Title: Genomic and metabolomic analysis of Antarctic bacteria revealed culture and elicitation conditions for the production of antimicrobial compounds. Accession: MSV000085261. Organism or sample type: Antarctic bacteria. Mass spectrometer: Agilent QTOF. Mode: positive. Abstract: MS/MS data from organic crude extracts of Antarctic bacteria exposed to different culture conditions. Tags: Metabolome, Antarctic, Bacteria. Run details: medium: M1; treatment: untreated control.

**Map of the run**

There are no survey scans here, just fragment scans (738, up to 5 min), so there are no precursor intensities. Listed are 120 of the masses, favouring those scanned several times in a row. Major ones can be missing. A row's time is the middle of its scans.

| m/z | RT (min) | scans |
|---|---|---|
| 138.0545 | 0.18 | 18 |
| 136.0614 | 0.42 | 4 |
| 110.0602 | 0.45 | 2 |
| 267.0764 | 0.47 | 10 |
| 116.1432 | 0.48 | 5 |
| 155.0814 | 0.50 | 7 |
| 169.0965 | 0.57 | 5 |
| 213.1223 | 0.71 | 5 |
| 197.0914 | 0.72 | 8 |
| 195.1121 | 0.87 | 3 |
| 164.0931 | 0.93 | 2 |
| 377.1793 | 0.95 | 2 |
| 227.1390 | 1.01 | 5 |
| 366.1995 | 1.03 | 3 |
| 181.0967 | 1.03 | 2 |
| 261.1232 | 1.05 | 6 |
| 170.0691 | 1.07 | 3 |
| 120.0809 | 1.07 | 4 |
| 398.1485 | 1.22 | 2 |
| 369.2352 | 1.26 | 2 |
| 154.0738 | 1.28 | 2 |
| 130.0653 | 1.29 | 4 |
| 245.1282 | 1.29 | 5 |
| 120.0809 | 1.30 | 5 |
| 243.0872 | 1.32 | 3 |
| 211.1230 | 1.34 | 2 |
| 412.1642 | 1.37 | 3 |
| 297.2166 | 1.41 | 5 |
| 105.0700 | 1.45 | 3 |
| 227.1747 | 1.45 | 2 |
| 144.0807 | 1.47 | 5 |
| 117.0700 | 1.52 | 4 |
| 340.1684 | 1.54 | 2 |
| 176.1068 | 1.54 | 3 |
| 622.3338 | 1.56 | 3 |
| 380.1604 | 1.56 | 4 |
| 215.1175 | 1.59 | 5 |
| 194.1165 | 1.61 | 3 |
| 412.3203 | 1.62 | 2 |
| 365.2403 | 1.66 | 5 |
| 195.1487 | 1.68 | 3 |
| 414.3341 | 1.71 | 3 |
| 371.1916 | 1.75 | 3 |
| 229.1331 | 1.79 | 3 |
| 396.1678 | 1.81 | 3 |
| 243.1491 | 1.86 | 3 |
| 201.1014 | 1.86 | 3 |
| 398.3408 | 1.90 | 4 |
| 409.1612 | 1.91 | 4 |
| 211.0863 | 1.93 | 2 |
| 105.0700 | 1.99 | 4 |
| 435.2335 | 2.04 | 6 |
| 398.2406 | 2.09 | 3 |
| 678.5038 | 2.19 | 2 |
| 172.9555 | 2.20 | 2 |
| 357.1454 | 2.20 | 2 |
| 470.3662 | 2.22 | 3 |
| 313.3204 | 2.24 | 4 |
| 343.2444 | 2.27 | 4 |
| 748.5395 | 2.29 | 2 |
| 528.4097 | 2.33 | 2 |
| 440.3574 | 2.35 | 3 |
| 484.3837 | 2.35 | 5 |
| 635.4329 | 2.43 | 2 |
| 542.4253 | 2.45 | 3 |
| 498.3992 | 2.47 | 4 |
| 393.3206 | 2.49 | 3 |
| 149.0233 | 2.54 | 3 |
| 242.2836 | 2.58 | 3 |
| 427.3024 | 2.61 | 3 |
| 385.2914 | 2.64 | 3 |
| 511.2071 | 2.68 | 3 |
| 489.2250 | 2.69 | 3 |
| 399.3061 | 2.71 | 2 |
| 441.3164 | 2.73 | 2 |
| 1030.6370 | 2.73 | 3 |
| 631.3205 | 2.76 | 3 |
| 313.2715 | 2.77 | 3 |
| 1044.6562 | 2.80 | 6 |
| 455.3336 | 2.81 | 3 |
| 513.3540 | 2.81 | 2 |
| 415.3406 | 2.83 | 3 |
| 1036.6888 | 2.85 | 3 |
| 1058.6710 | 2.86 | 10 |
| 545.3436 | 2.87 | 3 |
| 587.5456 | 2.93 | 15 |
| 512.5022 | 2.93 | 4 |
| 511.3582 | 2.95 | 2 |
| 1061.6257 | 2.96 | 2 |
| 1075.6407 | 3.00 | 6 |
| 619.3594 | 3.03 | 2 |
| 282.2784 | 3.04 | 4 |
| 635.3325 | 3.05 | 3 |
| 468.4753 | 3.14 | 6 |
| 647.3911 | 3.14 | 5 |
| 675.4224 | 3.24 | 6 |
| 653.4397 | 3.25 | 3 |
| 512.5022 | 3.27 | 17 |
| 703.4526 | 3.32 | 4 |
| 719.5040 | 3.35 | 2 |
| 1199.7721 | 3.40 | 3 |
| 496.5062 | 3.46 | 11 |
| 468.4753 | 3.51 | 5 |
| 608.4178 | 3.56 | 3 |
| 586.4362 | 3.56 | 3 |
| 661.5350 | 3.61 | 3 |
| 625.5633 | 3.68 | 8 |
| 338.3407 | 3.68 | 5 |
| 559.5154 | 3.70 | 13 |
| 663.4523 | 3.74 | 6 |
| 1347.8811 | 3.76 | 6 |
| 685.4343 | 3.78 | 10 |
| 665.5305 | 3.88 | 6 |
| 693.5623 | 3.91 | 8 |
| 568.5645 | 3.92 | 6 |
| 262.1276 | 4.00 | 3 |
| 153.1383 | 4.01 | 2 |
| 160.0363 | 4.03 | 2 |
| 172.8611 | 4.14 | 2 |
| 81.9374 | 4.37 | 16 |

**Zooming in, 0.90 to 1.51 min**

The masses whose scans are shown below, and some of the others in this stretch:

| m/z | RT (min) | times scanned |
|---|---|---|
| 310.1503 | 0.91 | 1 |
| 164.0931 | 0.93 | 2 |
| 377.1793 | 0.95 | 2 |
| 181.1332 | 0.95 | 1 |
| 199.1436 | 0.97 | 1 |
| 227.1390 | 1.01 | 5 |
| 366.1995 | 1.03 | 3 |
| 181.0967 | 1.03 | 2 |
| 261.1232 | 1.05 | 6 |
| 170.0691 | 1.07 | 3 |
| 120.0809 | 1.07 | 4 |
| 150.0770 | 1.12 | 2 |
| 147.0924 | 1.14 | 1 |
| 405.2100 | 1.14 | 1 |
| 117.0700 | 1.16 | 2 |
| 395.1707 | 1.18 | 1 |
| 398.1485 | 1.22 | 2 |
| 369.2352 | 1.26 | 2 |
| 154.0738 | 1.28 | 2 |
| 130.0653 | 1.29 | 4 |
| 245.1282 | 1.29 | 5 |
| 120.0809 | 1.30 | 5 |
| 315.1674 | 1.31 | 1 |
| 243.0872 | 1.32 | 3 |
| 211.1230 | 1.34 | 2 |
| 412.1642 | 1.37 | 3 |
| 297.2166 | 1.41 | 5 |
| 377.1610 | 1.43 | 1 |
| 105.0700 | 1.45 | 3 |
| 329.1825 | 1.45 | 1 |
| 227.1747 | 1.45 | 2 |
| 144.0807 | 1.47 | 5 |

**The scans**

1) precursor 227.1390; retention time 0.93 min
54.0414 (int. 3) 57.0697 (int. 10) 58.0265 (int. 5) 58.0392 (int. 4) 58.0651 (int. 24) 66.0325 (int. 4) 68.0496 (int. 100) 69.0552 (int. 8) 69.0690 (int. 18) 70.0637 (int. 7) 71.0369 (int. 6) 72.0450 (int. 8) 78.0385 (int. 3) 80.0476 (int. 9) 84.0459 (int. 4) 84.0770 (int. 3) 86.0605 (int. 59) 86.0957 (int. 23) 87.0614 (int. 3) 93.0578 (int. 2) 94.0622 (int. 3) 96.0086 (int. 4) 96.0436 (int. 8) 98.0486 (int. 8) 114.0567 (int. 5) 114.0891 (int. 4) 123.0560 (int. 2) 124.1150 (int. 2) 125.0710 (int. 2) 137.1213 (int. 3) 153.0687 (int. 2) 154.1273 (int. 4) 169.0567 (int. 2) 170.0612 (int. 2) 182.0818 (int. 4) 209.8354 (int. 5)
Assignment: Tentatively cyclo(L-Leu-L-4-Hyp), CC(C)CC1NC(=O)C2CC(O)CN2C1=O or a related isomer (C11H18N2O3, [M+H]+). Estimated probability 0.58. Class: Carboxylic acids and derivatives.
Annotated peaks:
  m/z 57.0697 C4H9+
  m/z 58.0651 C3H8N+
  m/z 66.0325 C4H4N+
  m/z 68.0496 C4H6N+
  m/z 69.0690 C5H9+
  m/z 70.0637 C4H8N+
  m/z 72.0450 C3H6NO+
  m/z 80.0476 C5H6N+
  m/z 86.0605 C4H8NO+
  m/z 86.0957 C5H12N+
  m/z 96.0086 C4H2NO2+
  m/z 96.0436 C5H6NO+
Candidates for C11H18N2O3 [M+H]+, with the chance of each:
  cyclo(L-Leu-L-4-Hyp), CC(C)CC1NC(=O)C2CC(O)CN2C1=O, p=0.21
  CC(C)CC1NC(=O)C2C(O)CCN2C1=O, p=0.06
  CCC(C)C1NC(=O)C2CC(O)CN2C1=O, p=0.04
  CCC(C)C1NC(=O)C2C(O)CCN2C1=O, p=0.04
  none of these, p=0.65

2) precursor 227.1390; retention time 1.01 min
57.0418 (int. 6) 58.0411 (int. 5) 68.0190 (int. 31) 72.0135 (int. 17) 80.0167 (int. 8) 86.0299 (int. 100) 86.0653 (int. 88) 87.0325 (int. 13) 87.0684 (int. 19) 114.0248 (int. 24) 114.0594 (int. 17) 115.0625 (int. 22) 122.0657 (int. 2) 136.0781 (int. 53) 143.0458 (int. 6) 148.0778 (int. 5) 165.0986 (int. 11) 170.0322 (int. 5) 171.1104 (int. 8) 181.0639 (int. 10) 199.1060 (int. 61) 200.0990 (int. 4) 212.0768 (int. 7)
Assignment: C11H19N2O3+; most likely C11H18N2O3 as [M+H]+. No structure assigned. Much of the strong signal is not assigned to this ion.

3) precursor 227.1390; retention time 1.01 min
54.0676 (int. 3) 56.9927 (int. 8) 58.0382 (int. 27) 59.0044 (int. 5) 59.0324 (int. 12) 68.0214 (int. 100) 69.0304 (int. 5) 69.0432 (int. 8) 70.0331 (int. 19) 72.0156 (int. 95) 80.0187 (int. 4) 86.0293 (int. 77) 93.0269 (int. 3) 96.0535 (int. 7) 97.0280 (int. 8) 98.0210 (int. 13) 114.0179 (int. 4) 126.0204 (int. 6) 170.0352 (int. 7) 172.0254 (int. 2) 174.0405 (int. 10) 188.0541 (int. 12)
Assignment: Ion formula probably C11H19N2O3+. A better scan would help confirm this. Much of the strong signal is not assigned to this ion.

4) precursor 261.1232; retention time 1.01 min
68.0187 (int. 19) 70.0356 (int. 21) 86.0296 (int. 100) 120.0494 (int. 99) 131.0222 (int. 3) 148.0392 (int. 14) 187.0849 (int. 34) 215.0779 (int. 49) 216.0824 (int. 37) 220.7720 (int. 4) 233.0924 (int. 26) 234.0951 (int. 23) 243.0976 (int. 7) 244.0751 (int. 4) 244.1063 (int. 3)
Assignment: Composition C14H17N2O3+; not identified further.

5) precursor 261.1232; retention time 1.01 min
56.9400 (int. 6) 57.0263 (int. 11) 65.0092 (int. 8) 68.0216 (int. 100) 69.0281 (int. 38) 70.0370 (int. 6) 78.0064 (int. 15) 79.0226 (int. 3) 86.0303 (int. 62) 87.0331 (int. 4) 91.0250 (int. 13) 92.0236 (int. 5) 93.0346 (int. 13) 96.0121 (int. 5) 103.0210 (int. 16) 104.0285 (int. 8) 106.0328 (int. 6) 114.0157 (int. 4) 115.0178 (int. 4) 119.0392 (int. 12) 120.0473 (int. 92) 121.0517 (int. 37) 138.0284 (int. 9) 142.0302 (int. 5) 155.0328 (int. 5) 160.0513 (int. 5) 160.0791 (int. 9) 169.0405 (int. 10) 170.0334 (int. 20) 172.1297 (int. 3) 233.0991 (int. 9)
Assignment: Ion formula probably C14H17N2O3+. Much of the strong signal is not assigned to this ion.

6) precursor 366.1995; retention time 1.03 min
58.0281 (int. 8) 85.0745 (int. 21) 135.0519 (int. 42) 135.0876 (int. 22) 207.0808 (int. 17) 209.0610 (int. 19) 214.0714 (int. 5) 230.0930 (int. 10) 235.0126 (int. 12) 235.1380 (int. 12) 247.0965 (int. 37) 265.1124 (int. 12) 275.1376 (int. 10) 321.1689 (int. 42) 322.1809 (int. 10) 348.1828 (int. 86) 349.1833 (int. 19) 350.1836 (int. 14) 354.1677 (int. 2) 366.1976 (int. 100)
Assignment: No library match. No formula scored well. Mass differences fit C3H9NO2 to 275.1376. Small ions: 85.0745 C4H9N2+, 58.0281 C2H4NO+.

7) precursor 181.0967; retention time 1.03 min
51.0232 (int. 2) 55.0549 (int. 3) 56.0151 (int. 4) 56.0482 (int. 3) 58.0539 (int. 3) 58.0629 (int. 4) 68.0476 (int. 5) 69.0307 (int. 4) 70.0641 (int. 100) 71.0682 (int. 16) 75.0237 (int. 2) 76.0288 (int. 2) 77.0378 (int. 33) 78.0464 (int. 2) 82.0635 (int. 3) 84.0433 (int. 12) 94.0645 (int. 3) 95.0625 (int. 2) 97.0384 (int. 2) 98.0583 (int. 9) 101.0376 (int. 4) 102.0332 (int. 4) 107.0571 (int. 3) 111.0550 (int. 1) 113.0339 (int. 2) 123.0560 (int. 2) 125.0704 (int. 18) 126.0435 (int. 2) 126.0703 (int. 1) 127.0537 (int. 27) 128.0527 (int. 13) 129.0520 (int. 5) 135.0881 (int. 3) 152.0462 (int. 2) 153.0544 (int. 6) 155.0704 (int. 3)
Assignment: Composition C9H13N2O2+; not identified further. Estimated probability 0.95.
Annotated peaks:
  m/z 68.0476 C4H6N+
  m/z 70.0641 C4H8N+
  m/z 77.0378 C6H5+
  m/z 84.0433 C4H6NO+ (loss of C5H7NO)
  m/z 98.0583 C5H8NO+ (loss of C4H5NO)
  m/z 101.0376 C8H5+
  m/z 125.0704 C6H9N2O+ (loss of C3H4O)

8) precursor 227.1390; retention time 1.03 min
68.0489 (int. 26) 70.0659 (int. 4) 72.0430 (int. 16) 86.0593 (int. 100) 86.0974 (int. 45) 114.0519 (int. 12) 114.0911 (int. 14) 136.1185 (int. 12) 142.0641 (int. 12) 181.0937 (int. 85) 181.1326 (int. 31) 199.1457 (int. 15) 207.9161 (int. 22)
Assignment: C11H19N2O3+; most likely C11H18N2O3 as [M+H]+. No structure assigned. Estimated probability 0.95. Class: Carboxylic acids and derivatives.
Annotated peaks:
  m/z 68.0489 C4H6N+
  m/z 72.0430 C3H6NO+
  m/z 86.0593 C4H8NO+
  m/z 86.0974 C5H12N+
  m/z 114.0911 C6H12NO+
  m/z 142.0641 C10H8N+
  m/z 181.1326 C10H17N2O+ (loss of CH2O2)
Candidates for C11H18N2O3 [M+H]+, with the chance of each:
  cyclo(2-Hydroxy-Pro-Leu), CC(C)CC1NC(=O)C2(O)CCCN2C1=O, p=0.13
  CC(C)CC1NC(=O)C2C(O)CCN2C1=O, p=0.10
  CC(C)CC1N=C(O)C2CCC(O)N2C1=O, p=0.05
  CCC(C)C1NC(=O)C2CCC(O)N2C1=O, p=0.04
  none of these, p=0.68

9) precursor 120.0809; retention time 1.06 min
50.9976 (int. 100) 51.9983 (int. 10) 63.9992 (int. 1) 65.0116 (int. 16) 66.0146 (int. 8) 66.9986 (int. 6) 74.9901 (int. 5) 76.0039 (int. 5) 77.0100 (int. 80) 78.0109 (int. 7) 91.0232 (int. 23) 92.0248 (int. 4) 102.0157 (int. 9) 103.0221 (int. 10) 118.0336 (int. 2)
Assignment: Ion formula probably C8H10N+. A better scan would help confirm this. Much of the strong signal is not assigned to this ion.

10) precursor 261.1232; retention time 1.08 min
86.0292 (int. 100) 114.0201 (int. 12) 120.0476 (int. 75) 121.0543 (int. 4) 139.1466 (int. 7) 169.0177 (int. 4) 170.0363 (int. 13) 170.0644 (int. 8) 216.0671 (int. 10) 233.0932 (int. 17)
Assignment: Composition C14H17N2O3+; not identified further. A better scan would help confirm this.

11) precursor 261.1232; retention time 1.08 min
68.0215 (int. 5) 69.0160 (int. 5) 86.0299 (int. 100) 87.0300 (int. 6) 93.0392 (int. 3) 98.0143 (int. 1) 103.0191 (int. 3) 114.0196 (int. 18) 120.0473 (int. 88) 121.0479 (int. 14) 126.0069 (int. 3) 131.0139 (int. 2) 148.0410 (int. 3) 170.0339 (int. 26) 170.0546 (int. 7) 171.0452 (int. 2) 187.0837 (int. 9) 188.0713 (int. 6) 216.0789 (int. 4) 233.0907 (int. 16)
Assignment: Composition C14H17N2O3+; not identified further. A better scan would help confirm this. Much of the strong signal is not assigned to this ion.

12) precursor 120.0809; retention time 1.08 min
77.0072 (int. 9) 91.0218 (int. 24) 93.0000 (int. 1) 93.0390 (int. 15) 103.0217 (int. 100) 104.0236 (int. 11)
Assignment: Ion formula probably C8H10N+.

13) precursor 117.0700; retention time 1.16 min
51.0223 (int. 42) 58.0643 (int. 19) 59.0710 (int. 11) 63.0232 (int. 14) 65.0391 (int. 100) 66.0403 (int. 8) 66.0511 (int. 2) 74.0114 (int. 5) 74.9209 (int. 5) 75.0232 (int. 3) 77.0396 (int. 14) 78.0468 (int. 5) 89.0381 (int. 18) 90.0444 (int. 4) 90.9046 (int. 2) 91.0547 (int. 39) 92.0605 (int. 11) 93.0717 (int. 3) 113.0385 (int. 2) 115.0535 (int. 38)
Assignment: Composition C9H9+; not identified further. Estimated probability 0.90.
Annotated peaks:
  m/z 51.0223 C4H3+ (loss of C5H6)
  m/z 63.0232 C5H3+ (loss of C4H6)
  m/z 65.0391 C5H5+ (loss of C4H4)
  m/z 77.0396 C6H5+ (loss of C3H4)
  m/z 89.0381 C7H5+ (loss of C2H4)
  m/z 91.0547 C7H7+ (loss of C2H2)

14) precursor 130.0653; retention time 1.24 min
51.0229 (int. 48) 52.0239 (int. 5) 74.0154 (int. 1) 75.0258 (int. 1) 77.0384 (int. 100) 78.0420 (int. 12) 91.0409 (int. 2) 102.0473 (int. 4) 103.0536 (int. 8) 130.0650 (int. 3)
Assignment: Composition C9H8N+; not identified further. Estimated probability 1.00.
Annotated peaks:
  m/z 51.0229 C4H3+ (loss of C5H5N)
  m/z 77.0384 C6H5+ (loss of C3H3N)
  m/z 103.0536 C8H7+ (loss of HCN)
  m/z 130.0650 C9H8N+ (precursor)

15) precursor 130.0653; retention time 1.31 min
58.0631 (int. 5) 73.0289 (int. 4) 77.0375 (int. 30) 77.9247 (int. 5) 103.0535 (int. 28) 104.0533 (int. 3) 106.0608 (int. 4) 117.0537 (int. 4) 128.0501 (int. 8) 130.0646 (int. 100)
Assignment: Composition C9H8N+; not identified further. Estimated probability 1.00.
Annotated peaks:
  m/z 77.0375 C6H5+ (loss of C3H3N)
  m/z 103.0535 C8H7+ (loss of HCN)
  m/z 130.0646 C9H8N+ (precursor)

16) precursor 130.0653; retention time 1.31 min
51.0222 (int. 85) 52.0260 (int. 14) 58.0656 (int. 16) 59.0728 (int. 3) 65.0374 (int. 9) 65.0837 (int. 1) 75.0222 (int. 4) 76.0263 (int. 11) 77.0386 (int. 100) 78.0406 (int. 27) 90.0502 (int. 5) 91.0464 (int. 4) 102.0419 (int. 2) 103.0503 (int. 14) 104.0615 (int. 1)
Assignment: Composition C9H8N+; not identified further. Estimated probability 1.00.
Annotated peaks:
  m/z 51.0222 C4H3+ (loss of C5H5N)
  m/z 65.0374 C5H5+ (loss of C4H3N)
  m/z 77.0386 C6H5+ (loss of C3H3N)

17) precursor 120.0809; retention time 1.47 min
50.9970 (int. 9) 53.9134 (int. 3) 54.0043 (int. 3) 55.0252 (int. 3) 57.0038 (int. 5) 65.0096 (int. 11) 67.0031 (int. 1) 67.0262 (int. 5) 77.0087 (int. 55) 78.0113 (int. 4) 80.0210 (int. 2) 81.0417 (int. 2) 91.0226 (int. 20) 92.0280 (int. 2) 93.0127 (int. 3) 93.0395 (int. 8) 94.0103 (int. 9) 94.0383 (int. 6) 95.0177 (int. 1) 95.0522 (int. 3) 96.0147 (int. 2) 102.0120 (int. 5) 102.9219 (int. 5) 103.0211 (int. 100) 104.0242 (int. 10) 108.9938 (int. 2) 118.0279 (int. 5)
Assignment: Ion formula probably C8H10N+. Much of the strong signal is not assigned to this ion.

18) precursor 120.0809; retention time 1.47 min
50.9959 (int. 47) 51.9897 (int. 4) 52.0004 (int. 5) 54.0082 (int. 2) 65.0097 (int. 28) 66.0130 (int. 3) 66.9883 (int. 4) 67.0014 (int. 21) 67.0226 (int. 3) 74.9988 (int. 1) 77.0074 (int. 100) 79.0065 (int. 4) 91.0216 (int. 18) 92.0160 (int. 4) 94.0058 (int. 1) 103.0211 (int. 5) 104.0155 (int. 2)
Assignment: Ion formula probably C8H10N+. A better scan would help confirm this. Much of the strong signal is not assigned to this ion.

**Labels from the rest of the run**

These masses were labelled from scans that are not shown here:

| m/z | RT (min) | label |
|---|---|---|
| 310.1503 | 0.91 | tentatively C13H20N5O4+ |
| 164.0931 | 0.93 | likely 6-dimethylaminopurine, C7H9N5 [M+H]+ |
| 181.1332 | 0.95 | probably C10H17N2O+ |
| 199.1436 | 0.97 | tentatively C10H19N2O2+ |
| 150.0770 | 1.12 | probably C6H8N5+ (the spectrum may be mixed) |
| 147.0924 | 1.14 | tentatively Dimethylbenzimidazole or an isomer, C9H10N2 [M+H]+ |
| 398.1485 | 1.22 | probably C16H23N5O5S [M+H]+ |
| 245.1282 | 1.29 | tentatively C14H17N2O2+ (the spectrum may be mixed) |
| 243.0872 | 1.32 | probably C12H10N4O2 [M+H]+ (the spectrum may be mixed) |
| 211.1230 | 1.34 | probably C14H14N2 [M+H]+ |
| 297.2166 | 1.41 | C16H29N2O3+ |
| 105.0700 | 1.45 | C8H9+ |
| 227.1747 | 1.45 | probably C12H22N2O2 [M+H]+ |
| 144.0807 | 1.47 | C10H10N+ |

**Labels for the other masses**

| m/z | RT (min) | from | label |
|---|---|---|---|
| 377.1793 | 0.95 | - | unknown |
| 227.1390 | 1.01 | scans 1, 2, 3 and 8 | tentatively cyclo(L-Leu-L-4-Hyp) or an isomer, C11H18N2O3 [M+H]+ |
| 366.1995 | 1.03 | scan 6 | unknown |
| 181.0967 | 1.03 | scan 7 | C9H13N2O2+ |
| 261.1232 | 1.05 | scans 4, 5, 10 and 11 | probably C14H17N2O3+ |
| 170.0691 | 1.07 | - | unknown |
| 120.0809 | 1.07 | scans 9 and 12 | tentatively C8H10N+ (the spectrum may be mixed) |
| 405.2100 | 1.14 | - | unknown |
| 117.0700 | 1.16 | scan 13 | C9H9+ |
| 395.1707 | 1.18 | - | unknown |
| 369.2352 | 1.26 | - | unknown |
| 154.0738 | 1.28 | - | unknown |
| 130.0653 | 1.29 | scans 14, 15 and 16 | C9H8N+ |
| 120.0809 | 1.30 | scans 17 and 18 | tentatively C8H10N+ (the spectrum may be mixed) |
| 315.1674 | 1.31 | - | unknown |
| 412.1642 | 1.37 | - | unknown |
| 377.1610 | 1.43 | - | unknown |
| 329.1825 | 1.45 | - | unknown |